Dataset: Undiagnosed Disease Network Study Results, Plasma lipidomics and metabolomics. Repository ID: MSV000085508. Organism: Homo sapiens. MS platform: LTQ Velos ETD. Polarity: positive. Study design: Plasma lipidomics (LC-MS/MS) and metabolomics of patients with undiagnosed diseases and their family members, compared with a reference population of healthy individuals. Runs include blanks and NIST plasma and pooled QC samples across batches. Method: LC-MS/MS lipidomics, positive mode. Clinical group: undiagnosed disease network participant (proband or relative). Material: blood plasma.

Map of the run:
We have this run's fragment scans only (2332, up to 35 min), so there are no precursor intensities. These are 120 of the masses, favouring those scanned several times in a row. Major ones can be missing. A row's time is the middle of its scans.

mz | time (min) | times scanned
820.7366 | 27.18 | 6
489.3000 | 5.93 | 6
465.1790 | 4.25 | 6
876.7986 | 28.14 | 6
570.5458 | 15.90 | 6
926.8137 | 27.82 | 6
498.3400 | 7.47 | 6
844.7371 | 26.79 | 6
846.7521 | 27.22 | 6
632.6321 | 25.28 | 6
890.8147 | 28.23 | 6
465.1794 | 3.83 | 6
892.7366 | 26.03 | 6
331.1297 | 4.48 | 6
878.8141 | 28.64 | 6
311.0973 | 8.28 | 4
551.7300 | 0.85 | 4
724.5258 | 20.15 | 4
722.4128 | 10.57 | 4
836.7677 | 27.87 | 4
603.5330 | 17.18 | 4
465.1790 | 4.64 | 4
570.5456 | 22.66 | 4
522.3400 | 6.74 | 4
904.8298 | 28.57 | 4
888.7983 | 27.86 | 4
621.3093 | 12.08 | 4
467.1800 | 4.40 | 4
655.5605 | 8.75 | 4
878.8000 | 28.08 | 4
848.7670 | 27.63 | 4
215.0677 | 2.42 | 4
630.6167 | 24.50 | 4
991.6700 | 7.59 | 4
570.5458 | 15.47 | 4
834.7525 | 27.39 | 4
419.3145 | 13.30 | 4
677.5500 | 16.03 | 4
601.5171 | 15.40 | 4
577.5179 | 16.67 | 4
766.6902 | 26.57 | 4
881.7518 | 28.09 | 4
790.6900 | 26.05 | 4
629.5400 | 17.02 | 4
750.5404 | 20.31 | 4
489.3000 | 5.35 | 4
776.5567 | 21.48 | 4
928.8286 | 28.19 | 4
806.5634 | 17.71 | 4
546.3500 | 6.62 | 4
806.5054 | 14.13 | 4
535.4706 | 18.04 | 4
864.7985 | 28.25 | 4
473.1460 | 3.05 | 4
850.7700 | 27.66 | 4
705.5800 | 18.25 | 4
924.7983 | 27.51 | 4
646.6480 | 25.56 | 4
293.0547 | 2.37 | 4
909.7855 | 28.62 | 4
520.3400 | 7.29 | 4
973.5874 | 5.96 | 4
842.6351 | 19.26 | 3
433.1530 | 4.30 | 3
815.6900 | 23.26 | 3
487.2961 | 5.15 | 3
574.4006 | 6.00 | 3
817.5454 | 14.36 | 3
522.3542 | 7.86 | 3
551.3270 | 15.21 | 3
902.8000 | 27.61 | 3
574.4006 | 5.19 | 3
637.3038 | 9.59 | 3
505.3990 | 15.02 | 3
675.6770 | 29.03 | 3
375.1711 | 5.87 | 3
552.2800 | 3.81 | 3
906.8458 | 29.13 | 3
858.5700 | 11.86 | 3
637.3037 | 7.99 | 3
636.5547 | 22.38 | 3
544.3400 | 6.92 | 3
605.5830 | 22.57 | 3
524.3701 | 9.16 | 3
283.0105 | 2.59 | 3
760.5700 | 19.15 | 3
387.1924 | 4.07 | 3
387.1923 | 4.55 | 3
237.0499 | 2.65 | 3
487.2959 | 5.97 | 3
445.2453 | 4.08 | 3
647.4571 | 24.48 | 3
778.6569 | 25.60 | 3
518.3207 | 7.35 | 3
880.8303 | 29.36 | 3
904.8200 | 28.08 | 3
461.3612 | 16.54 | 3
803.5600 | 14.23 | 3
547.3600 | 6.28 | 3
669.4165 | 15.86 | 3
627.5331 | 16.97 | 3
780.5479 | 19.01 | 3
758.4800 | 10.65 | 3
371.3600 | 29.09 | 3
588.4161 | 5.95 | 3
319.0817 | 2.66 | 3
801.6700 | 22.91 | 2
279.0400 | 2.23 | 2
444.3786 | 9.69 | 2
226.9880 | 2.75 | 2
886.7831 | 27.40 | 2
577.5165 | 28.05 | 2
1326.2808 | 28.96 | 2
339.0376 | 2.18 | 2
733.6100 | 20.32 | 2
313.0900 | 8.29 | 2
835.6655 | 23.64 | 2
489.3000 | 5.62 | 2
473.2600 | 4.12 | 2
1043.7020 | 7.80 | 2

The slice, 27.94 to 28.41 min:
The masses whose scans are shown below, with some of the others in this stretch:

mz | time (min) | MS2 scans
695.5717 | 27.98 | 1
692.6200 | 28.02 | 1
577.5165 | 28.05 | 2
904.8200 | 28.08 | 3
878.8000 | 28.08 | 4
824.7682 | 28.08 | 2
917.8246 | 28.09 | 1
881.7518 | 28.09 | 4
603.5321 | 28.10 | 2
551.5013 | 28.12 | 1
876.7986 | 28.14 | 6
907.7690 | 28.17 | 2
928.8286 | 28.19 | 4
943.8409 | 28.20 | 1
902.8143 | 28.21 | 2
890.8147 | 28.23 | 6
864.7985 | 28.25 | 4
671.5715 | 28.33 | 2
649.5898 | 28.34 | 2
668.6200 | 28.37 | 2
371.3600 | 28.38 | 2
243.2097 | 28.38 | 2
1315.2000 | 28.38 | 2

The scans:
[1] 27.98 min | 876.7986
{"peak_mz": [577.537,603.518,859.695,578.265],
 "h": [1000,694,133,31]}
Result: The ion is C55H106NO6+. A better scan would help confirm this.

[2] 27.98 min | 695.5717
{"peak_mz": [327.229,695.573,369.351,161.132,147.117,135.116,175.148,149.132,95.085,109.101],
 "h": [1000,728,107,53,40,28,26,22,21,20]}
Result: Likely the lipid CE 20:4 (C47H76O2, [M+Na]+).
Peak formulas, by exact mass:
- 161.132 C12H17+
- 327.229 C20H32NaO2+
- 369.351 C27H45+
- 695.573 precursor

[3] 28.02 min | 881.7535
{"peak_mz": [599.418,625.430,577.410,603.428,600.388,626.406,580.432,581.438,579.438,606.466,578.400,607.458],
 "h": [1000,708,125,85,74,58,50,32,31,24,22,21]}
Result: The ion is C55H102NaO6+. A better scan would help confirm this. Some main peaks are unassigned, so the spectrum may be mixed.

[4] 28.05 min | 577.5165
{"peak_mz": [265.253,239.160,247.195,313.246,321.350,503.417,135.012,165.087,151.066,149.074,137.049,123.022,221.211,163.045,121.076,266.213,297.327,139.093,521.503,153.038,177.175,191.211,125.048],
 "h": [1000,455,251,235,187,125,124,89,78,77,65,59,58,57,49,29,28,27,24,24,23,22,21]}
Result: Tentative composition C37H69O4+.

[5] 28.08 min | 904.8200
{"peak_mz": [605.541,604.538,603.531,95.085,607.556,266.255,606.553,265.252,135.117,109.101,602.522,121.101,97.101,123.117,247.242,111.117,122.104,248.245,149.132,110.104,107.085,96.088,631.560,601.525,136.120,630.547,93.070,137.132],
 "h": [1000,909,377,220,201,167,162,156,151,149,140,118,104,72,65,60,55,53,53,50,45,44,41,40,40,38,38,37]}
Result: The ion is C57H108NO6+. The selected precursor is its M+2 isotope peak.

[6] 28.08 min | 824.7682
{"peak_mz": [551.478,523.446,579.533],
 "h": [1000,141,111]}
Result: Tentative composition C51H102NO6+. Some main peaks are unassigned, so the spectrum may be mixed.

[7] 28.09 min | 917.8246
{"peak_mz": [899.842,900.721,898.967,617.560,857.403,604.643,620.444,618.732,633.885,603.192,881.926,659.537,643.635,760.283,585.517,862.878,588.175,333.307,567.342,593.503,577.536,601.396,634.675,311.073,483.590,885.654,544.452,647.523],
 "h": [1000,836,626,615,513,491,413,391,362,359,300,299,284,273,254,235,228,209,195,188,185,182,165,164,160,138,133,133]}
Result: Tentative composition C57H109N2O6+. A better scan would help confirm this. Some main peaks are unassigned, so the spectrum may be mixed.

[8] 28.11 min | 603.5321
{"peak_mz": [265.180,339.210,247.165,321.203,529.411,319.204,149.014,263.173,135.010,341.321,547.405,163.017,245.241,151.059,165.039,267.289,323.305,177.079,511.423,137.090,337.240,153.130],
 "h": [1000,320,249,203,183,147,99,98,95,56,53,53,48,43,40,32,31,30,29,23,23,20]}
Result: Tentative composition C39H71O4+. A better scan would help confirm this.

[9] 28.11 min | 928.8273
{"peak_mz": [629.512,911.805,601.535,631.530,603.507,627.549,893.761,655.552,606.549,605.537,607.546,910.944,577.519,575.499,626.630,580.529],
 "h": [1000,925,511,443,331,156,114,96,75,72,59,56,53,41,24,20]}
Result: Tentative composition C59H110NO6+.
Peak formulas, by exact mass:
- 577.519 C37H69O4+
- 629.512 C40H69O5+
- 631.530 C40H71O5+
- 911.805 C59H107O6+ (loss of NH3)

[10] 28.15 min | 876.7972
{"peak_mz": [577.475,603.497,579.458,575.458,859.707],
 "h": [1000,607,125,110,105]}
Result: Tentative composition C55H106NO6+. A better scan would help confirm this.

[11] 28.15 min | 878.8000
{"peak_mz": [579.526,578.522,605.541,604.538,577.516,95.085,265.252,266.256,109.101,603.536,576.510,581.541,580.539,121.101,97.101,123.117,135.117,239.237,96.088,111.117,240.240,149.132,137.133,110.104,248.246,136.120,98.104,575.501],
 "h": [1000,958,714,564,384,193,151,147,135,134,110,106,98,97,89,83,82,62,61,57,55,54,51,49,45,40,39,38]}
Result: Small ions: 149.132 C11H17+, 137.133 C10H17+, 135.117 C10H15+, 123.117 C9H15+, 121.101 C9H13+, 111.117 C8H15+, 109.101 C8H13+, 97.101 C7H13+, 95.085 C7H11+.

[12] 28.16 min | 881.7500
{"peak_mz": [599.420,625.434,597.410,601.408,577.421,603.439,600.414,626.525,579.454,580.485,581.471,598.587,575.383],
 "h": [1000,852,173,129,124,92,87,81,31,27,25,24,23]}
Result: Tentative composition C55H102NaO6+. A better scan would help confirm this. Some main peaks are unassigned, so the spectrum may be mixed.

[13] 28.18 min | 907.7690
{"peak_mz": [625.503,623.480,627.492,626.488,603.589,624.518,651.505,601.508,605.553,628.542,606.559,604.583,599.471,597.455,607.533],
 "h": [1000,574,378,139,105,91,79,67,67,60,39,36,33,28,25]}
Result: The ion is C57H104NaO6+. A better scan would help confirm this.

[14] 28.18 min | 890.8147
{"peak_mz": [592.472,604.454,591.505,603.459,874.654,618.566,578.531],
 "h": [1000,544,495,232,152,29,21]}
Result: Tentative composition C56H108NO6+. Some main peaks are unassigned, so the spectrum may be mixed.

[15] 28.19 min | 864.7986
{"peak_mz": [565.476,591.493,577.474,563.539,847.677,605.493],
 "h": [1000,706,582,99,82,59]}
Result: The ion is C54H106NO6+. A better scan would help confirm this. Some main peaks are unassigned, so the spectrum may be mixed.

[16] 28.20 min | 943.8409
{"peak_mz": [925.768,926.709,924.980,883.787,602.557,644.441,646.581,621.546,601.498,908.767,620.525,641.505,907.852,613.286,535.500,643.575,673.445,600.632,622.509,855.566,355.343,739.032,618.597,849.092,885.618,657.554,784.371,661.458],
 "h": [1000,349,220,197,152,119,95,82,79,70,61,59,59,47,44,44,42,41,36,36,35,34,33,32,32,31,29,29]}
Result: Tentative composition C59H111N2O6+. This ion alone may not settle the call. Some main peaks are unassigned, so the spectrum may be mixed.

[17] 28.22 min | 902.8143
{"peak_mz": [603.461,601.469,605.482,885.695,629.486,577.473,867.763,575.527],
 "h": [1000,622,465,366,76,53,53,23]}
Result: Tentative composition C57H108NO6+. Some main peaks are unassigned, so the spectrum may be mixed.

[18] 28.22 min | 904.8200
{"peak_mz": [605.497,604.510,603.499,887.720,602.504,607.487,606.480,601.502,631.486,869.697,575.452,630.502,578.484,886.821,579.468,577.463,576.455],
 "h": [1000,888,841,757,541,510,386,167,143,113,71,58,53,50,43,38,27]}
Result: The ion is C57H108NO6+. The selected precursor is its M+2 isotope peak.

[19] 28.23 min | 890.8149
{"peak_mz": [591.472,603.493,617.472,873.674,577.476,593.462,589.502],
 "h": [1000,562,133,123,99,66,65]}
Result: Tentative composition C56H108NO6+. Some main peaks are unassigned, so the spectrum may be mixed.

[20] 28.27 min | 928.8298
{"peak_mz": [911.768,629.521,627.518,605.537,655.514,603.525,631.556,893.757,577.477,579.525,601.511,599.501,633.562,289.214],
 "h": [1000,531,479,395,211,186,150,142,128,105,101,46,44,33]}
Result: Tentative composition C59H110NO6+. Some main peaks are unassigned, so the spectrum may be mixed.

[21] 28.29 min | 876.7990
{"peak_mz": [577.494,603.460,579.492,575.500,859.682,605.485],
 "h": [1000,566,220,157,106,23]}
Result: Tentative composition C55H106NO6+. Some main peaks are unassigned, so the spectrum may be mixed.

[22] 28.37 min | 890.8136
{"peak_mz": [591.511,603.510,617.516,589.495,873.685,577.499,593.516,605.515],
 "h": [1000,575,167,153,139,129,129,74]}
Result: The ion is C56H108NO6+. A better scan would help confirm this. Some main peaks are unassigned, so the spectrum may be mixed.

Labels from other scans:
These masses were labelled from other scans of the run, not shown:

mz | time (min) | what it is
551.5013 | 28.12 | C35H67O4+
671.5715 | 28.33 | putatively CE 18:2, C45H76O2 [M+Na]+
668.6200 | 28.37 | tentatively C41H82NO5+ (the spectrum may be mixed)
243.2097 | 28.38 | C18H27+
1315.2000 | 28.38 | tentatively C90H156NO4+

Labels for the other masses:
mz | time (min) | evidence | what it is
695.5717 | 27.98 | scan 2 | likely CE 20:4, C47H76O2 [M+Na]+
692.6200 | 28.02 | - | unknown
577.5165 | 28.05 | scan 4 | tentatively C37H69O4+
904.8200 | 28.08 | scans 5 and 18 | perhaps an isotope peak of C57H108NO6+
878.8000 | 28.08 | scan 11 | unknown
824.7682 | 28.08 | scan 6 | tentatively C51H102NO6+ (the spectrum may be mixed)
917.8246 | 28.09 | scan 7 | tentatively C57H109N2O6+ (the spectrum may be mixed)
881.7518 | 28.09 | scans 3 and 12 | probably C55H102NaO6+ (the spectrum may be mixed)
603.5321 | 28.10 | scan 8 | tentatively C39H71O4+
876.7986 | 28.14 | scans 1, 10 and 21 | probably C55H106NO6+
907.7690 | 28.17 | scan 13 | probably C57H104NaO6+
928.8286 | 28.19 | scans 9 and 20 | tentatively C59H110NO6+
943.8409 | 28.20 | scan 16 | tentatively C59H111N2O6+ (the spectrum may be mixed)
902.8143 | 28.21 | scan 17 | tentatively C57H108NO6+ (the spectrum may be mixed)
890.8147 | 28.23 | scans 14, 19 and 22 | tentatively C56H108NO6+ (the spectrum may be mixed)
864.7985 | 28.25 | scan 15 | probably C54H106NO6+ (the spectrum may be mixed)
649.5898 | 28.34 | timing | probably [M+H]+ of the molecule that gives 671.5715 (putatively CE 18:2)
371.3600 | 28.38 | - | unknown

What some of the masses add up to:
- At 28.33 min, 2 masses probably come from one molecule, putatively CE 18:2 (C45H76O2): 671.5715 [M+Na]+ and 649.5898 [M+H]+.